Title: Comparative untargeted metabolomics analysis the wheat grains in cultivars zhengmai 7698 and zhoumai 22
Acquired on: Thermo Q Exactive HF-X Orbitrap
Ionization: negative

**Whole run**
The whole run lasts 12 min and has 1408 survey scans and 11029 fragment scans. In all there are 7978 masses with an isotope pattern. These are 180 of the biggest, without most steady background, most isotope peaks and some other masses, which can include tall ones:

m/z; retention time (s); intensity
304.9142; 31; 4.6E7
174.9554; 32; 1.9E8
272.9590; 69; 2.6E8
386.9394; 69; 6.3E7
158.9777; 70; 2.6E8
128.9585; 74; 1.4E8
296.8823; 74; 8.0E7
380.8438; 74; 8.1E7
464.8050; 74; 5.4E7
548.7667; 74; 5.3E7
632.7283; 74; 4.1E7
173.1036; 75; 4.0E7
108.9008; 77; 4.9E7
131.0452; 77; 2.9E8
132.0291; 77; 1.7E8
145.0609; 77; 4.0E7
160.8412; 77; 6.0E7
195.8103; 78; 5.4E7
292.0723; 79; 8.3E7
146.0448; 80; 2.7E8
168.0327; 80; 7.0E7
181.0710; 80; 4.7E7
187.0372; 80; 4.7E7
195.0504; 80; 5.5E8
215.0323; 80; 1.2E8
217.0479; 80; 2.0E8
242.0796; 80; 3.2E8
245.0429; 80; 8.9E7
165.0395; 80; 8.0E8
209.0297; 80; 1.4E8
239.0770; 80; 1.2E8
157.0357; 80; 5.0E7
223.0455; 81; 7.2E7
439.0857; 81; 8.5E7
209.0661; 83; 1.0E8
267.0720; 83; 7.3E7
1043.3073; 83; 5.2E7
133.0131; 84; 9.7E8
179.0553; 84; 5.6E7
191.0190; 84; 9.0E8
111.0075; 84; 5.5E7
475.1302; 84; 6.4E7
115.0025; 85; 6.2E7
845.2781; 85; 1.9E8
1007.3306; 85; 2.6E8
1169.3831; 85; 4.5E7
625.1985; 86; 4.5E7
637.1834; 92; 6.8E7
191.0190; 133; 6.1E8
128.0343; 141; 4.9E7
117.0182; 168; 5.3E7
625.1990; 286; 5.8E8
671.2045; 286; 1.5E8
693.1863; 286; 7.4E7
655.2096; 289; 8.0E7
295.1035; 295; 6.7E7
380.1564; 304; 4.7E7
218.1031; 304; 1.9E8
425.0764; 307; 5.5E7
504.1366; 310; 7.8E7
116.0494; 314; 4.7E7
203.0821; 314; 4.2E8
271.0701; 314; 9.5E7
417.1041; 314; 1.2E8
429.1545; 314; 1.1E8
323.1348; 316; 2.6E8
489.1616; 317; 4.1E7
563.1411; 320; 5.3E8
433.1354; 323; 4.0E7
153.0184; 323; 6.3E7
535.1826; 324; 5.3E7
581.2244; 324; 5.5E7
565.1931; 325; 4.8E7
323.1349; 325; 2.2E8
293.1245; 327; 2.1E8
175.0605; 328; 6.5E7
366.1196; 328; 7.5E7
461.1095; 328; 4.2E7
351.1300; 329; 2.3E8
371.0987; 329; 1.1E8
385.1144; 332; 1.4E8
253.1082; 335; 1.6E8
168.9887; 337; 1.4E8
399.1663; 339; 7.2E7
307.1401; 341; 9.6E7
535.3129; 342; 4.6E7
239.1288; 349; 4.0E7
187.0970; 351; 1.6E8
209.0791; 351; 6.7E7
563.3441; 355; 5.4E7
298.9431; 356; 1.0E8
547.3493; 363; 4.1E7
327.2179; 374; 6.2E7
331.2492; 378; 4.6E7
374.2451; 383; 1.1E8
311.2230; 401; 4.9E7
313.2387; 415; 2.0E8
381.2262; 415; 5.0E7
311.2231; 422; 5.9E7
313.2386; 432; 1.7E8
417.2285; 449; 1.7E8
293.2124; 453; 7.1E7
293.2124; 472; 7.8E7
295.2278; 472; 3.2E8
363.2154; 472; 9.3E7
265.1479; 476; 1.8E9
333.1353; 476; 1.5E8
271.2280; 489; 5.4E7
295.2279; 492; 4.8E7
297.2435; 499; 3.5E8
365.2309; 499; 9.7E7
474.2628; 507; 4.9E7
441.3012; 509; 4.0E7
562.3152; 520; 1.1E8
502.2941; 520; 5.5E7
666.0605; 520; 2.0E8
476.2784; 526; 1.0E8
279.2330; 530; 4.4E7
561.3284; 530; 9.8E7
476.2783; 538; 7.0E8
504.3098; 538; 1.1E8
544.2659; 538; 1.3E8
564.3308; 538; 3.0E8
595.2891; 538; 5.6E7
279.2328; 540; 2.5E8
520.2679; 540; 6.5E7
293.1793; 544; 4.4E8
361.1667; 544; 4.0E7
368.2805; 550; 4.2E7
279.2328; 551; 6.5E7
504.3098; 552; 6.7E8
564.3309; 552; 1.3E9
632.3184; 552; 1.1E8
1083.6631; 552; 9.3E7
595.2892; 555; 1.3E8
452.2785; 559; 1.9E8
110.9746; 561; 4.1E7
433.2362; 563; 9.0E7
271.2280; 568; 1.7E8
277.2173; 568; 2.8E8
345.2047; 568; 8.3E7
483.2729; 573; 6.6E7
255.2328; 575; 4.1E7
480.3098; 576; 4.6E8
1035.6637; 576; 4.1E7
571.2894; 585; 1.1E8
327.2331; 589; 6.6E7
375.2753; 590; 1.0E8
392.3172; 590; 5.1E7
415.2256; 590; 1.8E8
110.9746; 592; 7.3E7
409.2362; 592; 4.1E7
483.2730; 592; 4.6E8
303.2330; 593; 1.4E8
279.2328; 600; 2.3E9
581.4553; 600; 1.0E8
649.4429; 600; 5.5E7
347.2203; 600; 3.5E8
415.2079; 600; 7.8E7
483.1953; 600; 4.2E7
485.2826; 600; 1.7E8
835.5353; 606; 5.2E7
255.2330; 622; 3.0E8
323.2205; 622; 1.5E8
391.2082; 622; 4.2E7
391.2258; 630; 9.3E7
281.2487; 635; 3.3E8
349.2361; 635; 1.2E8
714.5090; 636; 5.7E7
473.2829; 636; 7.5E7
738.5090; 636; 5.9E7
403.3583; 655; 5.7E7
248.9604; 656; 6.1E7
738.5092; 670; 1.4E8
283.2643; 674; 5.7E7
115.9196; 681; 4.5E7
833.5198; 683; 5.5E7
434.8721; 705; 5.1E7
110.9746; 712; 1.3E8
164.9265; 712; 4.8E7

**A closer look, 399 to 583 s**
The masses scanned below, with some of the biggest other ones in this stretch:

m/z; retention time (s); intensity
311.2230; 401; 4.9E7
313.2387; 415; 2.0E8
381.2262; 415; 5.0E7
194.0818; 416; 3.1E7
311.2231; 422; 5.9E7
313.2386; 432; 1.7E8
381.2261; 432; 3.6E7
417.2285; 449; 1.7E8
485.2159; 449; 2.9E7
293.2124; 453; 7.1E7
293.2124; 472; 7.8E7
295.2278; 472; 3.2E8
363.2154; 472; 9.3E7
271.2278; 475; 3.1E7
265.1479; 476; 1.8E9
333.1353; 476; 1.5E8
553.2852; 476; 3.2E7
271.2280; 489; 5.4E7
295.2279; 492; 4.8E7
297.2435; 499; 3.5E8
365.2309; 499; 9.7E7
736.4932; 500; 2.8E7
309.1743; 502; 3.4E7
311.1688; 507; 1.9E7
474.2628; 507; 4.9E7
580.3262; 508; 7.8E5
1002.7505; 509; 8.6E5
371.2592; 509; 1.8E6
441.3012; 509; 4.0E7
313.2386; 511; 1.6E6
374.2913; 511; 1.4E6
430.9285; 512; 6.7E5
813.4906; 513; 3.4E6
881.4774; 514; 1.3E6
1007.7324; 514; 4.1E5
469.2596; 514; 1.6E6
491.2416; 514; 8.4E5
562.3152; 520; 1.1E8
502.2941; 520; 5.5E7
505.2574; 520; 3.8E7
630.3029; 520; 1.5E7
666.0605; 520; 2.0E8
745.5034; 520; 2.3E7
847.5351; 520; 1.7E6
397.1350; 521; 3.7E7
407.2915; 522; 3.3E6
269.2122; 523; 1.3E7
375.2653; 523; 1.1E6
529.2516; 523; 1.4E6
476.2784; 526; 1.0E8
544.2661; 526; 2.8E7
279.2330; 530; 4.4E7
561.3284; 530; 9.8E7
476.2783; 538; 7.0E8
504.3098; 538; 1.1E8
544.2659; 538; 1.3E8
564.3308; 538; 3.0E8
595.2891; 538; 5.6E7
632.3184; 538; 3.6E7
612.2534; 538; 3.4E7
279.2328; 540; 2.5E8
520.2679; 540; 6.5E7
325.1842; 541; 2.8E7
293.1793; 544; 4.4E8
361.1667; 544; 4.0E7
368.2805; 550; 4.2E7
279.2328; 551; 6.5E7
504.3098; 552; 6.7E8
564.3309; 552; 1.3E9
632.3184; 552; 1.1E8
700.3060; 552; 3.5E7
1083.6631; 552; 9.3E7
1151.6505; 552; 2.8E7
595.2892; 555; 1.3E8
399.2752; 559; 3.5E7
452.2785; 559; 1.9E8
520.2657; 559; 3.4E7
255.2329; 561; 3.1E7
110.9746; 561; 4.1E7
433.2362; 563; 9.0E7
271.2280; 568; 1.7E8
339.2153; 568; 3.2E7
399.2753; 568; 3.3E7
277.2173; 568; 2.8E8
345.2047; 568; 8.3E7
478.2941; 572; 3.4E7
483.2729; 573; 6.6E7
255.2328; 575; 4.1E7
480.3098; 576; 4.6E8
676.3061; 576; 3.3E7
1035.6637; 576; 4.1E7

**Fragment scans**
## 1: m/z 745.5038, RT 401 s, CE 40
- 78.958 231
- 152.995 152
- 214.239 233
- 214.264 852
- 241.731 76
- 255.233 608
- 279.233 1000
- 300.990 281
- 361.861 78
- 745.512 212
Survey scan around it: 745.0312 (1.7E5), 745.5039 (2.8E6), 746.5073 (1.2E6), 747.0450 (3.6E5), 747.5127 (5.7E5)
Composition C40H74O10P-; not identified further.

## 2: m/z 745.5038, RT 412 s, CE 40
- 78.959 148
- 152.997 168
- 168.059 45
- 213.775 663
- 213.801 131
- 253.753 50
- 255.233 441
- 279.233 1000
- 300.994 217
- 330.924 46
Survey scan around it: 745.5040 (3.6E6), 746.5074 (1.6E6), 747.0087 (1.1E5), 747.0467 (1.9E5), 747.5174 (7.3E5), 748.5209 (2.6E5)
Composition C40H74O10P-; not identified further.

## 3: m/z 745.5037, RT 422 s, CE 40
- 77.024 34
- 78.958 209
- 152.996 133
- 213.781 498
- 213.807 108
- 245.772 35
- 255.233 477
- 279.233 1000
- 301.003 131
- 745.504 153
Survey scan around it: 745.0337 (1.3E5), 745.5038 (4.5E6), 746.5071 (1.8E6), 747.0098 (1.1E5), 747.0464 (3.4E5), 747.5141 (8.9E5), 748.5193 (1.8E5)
Composition C40H74O10P-; not identified further. A better scan would help confirm this.

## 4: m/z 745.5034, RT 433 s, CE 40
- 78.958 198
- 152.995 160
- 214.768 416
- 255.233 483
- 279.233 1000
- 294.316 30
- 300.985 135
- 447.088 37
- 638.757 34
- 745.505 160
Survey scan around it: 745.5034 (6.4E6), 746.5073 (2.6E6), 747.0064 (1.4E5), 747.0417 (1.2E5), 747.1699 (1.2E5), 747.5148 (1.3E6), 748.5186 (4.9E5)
Composition C40H74O10P-; not identified further. A better scan would help confirm this.

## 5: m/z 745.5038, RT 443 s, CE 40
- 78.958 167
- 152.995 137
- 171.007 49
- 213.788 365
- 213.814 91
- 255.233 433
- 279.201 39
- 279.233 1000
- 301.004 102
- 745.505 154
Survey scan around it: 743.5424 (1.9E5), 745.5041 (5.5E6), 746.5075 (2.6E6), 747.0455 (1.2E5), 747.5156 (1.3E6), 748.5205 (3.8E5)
Composition C40H74O10P-; not identified further. A better scan would help confirm this.

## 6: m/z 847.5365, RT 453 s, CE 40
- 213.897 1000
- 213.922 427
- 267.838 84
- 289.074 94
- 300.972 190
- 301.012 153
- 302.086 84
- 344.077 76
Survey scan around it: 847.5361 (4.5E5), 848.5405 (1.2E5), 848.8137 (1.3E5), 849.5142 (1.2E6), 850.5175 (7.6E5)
Ion formula probably C44H80O13P-. A better scan would help confirm this. Much of the strong signal is not assigned to this ion.

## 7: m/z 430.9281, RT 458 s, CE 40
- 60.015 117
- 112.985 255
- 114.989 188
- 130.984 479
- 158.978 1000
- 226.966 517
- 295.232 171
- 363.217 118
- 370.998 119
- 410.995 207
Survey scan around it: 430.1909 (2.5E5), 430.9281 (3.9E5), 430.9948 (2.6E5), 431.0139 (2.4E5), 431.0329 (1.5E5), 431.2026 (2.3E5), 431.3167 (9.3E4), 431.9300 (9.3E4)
Likely inorganic or metal-containing ion. (p = 0.80) The spectrum may be mixed.

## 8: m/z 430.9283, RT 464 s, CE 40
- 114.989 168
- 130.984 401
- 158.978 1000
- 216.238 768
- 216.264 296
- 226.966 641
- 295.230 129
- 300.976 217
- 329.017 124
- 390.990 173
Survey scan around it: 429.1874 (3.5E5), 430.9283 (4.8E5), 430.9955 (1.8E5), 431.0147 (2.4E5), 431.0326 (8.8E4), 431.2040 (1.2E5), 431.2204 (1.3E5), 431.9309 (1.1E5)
Likely inorganic or metal-containing ion. A better scan would help confirm this. (p = 0.78) The spectrum may be mixed.

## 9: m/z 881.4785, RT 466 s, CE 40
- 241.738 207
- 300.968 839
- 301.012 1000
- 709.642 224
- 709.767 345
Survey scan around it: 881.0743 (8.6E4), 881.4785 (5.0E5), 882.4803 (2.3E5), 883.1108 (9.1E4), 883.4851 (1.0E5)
Ion formula probably C44H73F3O12P-. Another ion of the same compound would help confirm this.

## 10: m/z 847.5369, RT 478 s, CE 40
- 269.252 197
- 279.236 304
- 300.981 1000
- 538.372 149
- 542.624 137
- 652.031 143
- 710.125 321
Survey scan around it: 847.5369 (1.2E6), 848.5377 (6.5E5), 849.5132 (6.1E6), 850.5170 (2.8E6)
Ion formula probably C44H80O13P-. A better scan would help confirm this.

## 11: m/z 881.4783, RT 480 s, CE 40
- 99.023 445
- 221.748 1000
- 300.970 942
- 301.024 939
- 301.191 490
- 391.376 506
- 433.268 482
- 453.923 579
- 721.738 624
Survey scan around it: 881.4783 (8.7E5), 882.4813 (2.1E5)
Ion formula probably C44H73F3O12P-. Another ion of the same compound would help confirm this.

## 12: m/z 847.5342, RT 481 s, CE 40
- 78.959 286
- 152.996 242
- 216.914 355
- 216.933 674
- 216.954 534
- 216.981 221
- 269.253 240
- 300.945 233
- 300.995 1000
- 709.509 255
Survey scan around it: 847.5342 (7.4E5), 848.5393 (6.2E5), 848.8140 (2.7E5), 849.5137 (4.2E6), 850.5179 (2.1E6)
Ion formula probably C44H80O13P-. Much of the strong signal is not assigned to this ion.

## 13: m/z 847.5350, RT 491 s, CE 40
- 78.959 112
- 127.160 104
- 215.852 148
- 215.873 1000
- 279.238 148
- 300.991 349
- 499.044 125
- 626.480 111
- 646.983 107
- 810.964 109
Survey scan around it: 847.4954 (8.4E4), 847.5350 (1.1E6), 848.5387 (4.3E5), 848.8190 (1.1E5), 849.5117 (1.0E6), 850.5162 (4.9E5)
Ion formula probably C44H80O13P-. A better scan would help confirm this. Much of the strong signal is not assigned to this ion.

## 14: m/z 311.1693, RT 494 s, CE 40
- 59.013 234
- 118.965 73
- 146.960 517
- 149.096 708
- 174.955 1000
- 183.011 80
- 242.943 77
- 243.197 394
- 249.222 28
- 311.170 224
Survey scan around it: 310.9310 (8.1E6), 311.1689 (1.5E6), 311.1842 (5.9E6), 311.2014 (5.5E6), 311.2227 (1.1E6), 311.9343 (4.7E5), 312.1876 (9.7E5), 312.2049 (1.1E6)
Composition C17H27O3S-; not identified further. A better scan would help confirm this. The spectrum may be mixed.

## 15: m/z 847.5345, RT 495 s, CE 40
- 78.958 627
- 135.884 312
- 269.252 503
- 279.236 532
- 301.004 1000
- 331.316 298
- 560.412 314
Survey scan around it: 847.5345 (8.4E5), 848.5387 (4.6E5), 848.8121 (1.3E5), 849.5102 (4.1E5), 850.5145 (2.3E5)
Tentatively the lipid PI 35:2 (C44H81O13P, [M-H]-).

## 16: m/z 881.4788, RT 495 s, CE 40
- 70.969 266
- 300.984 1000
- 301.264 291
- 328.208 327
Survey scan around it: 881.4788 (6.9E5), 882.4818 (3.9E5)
Ion formula probably C44H73F3O12P-.

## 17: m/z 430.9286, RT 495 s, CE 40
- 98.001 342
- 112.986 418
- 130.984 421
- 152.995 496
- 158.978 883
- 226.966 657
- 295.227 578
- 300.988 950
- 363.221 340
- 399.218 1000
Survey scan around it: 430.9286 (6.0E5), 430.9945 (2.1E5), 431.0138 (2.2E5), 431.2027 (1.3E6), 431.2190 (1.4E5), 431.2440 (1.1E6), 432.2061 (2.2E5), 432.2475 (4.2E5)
Likely inorganic or metal-containing ion. A better scan would help confirm this. (p = 0.78) The spectrum may be mixed.

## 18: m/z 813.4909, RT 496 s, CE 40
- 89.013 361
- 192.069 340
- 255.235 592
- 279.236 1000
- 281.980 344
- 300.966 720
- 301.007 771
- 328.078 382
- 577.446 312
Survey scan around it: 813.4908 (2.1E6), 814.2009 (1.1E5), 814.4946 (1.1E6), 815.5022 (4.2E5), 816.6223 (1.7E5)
Ion formula probably C43H74O12P-. Another ion of the same compound would help confirm this.

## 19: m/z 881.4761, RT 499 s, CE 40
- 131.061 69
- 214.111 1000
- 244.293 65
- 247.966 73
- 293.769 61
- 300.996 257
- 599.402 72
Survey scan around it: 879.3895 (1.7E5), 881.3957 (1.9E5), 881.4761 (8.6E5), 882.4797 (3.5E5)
Ion formula probably C44H73F3O12P-. Another ion of the same compound would help confirm this. (p = 0.72)

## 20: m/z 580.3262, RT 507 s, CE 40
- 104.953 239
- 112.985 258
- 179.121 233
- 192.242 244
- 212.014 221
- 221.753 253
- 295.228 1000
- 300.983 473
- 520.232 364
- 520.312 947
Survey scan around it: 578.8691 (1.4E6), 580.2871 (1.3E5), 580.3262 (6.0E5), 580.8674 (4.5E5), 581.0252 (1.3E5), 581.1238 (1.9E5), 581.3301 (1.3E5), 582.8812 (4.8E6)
Ion formula probably C27H51NO10P-. The call may need more than this one scan. Much of the strong signal is not assigned to this ion. The spectrum may be mixed.

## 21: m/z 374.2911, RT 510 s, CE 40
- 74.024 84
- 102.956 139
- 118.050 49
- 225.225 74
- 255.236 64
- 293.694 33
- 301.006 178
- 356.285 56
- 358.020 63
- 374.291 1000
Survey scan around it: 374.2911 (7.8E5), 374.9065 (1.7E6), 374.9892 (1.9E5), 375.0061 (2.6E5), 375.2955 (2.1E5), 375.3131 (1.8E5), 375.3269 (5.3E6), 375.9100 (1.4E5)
Unknown. The spectrum may be mixed.

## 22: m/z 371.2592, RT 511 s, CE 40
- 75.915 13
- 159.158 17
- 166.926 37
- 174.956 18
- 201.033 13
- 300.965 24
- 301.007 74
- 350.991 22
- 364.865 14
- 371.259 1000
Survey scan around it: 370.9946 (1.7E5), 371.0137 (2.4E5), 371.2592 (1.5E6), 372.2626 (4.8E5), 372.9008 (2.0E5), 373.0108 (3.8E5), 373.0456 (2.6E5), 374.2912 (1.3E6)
Ion formula probably C24H35O3-.

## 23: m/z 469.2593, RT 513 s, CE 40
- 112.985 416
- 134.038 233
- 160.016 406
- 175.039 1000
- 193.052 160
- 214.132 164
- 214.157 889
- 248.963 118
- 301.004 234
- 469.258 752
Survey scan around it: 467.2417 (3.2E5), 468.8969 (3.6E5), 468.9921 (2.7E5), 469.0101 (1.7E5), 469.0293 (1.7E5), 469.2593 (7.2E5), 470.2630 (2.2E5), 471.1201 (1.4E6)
Ion formula probably C28H37O6-. (p = 0.64) The spectrum may be mixed.
Annotated peaks:
  469.258 C28H37O6- (precursor)
  175.039 C10H7O3-

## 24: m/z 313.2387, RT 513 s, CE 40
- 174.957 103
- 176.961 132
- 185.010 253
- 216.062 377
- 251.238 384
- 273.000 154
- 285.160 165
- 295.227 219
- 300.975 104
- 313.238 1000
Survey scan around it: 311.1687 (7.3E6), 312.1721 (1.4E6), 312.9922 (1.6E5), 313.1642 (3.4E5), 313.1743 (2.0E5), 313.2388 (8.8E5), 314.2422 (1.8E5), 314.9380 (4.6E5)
Ion formula probably C18H33O4-. The spectrum may be mixed.

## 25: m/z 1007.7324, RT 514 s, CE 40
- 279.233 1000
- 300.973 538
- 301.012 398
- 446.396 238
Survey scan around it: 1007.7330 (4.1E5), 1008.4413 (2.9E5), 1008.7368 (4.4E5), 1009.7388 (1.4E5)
Ion formula probably C58H104O11P-.

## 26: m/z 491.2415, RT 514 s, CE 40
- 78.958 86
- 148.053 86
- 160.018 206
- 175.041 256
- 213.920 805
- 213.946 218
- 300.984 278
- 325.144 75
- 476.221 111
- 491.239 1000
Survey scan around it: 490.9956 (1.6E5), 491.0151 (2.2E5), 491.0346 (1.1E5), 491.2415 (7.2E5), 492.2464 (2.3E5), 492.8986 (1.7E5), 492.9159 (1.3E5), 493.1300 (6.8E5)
Ion formula probably C23H40O9P-. Another ion of the same compound would help confirm this.

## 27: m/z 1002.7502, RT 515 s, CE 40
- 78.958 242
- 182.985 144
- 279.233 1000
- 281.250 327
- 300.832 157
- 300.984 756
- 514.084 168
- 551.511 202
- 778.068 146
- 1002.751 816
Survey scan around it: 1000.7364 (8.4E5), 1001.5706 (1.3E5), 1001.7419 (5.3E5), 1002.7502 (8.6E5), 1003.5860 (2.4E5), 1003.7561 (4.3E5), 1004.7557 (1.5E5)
Ion formula probably C59H105NO9P-. A better scan would help confirm this.

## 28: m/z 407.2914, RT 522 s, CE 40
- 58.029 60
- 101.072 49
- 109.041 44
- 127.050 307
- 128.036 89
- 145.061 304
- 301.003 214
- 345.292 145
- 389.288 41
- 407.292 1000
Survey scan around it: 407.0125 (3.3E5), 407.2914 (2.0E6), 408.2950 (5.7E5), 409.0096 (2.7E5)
Unassigned.

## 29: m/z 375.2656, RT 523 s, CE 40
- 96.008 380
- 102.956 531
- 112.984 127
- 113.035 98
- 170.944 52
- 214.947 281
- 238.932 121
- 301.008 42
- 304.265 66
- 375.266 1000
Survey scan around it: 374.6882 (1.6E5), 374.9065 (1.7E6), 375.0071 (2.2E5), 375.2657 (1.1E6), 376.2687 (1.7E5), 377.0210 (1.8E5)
Unassigned. The spectrum may be mixed.

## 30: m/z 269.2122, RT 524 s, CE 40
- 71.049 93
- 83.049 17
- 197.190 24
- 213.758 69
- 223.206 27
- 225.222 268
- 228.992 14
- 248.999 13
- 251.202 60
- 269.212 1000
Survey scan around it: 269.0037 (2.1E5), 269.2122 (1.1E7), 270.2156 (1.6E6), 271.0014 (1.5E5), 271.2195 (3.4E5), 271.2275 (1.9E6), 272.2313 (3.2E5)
Neutral losses: CH2O2 to 223.206.

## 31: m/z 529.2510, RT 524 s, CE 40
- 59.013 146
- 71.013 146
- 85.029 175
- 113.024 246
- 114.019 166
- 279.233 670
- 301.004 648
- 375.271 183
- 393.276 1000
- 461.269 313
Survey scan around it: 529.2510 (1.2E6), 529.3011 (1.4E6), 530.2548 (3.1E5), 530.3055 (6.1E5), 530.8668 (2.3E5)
Unassigned. The spectrum may be mixed.

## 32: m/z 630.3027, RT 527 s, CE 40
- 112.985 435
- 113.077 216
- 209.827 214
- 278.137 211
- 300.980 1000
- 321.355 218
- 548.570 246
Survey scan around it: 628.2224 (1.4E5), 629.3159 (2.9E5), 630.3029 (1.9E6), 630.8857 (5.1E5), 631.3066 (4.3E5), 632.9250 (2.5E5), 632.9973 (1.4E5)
Ion formula probably C28H50NNaO11P-. Another ion of the same compound would help confirm this.

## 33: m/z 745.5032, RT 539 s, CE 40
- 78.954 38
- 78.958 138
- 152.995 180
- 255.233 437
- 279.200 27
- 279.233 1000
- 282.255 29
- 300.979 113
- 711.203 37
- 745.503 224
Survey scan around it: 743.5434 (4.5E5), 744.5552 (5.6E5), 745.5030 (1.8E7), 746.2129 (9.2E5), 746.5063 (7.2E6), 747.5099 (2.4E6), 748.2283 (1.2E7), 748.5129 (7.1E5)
Composition C40H74O10P-; not identified further. A better scan would help confirm this.

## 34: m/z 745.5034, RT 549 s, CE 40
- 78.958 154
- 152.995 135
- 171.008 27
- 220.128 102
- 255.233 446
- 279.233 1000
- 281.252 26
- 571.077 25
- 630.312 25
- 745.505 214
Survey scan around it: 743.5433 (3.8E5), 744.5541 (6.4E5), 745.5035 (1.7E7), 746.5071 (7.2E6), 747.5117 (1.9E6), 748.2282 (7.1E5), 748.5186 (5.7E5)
Composition C40H74O10P-; not identified further. A better scan would help confirm this.

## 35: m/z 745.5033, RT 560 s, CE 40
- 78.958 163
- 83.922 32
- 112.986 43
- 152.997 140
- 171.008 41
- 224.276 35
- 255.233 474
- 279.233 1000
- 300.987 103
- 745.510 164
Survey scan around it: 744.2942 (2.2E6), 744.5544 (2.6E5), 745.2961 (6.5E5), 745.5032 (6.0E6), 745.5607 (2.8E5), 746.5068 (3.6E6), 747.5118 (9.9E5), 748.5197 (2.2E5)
Composition C40H74O10P-; not identified further. A better scan would help confirm this.

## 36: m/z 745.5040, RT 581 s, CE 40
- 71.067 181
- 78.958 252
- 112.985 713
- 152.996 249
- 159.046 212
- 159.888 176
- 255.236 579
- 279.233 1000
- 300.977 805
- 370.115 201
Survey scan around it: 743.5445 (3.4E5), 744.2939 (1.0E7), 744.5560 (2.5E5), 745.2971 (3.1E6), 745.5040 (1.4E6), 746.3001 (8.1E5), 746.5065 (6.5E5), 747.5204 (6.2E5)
Composition C40H74O10P-; not identified further. The spectrum may be mixed.

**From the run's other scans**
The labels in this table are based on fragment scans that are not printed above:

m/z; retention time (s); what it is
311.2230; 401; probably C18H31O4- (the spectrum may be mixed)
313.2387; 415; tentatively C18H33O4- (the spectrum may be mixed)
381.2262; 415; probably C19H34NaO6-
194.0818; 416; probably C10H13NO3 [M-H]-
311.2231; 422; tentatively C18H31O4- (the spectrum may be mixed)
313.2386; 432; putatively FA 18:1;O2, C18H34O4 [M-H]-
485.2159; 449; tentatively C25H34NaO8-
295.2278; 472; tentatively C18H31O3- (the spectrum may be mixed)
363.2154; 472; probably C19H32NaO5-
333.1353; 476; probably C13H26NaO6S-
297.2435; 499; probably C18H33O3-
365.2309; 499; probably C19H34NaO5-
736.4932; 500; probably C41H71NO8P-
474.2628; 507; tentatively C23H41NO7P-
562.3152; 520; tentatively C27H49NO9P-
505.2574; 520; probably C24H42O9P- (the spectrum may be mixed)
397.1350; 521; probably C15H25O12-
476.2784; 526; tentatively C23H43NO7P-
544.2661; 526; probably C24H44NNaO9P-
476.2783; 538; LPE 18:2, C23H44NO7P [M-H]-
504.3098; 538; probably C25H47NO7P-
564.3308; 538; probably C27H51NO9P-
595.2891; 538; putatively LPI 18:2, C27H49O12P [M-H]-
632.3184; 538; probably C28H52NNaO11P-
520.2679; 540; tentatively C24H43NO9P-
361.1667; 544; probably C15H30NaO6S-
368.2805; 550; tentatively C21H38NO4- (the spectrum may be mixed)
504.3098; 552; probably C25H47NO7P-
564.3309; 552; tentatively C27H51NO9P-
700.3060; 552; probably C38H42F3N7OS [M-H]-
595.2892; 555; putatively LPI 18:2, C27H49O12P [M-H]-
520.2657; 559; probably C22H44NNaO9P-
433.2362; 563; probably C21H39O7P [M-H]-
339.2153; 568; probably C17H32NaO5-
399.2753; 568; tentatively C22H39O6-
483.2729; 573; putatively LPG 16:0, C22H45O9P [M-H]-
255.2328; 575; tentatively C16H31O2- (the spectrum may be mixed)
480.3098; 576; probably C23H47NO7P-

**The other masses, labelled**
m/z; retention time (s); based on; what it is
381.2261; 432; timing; probably [M-H+HCOONa]- of the molecule that gives 313.2386 (putatively FA 18:1;O2)
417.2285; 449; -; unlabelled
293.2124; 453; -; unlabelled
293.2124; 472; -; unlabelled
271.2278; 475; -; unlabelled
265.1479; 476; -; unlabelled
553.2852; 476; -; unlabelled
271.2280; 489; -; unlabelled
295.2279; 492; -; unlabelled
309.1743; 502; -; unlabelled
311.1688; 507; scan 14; probably C17H27O3S- (the spectrum may be mixed)
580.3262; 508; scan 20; tentatively C27H51NO10P- (the spectrum may be mixed)
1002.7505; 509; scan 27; tentatively C59H105NO9P-
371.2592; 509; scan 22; tentatively C24H35O3-
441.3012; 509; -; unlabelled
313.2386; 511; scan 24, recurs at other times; tentatively C18H33O4- (the spectrum may be mixed) (perhaps background, or a peak's tail)
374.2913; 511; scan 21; unlabelled
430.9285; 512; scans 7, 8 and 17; probably an inorganic or metal-containing ion
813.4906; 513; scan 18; tentatively C43H74O12P-
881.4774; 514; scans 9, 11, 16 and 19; tentatively C44H73F3O12P-
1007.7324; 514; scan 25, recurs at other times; tentatively C58H104O11P- (perhaps background, or a peak's tail)
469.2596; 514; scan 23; tentatively C28H37O6- (the spectrum may be mixed)
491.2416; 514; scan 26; tentatively C23H40O9P-
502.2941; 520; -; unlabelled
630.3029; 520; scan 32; tentatively C28H50NNaO11P-
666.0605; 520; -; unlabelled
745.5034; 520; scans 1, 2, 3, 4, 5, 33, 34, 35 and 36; probably C40H74O10P-
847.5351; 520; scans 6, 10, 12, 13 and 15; tentatively PI 35:2, C44H81O13P [M-H]-
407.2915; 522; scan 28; unlabelled
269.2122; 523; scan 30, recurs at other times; unlabelled (perhaps background, or a peak's tail)
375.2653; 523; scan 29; unlabelled
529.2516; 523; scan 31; unlabelled
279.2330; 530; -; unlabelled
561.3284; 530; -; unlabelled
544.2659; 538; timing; probably [M-H+HCOONa]- of the molecule that gives 476.2783 (LPE 18:2)
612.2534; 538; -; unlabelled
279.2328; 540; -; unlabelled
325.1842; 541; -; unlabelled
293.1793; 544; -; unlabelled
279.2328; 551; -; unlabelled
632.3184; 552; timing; probably [M-H+HCOONa]- of the molecule that gives 564.3309 (tentatively C27H52NO9P)
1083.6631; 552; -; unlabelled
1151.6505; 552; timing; probably [2M+Na-2H]- of the molecule that gives 564.3309 (tentatively C27H52NO9P)
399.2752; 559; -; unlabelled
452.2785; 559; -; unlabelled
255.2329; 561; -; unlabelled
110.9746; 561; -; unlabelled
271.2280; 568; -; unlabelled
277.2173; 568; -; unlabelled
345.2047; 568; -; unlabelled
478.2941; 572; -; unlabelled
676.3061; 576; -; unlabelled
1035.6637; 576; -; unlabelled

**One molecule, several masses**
- At 432 s, 2 masses probably come from one molecule, putatively FA 18:1;O2 (C18H34O4): 313.2386 [M-H]- and 381.2261 [M-H+HCOONa]-.
- At 538 s, 2 masses probably come from one molecule, LPE 18:2 (C23H44NO7P): 476.2783 [M-H]- and 544.2659 [M-H+HCOONa]-.
- At 552 s, 3 masses probably come from one molecule, C27H52NO9P: 564.3309 [M-H]-, 632.3184 [M-H+HCOONa]- and 1151.6505 [2M+Na-2H]-.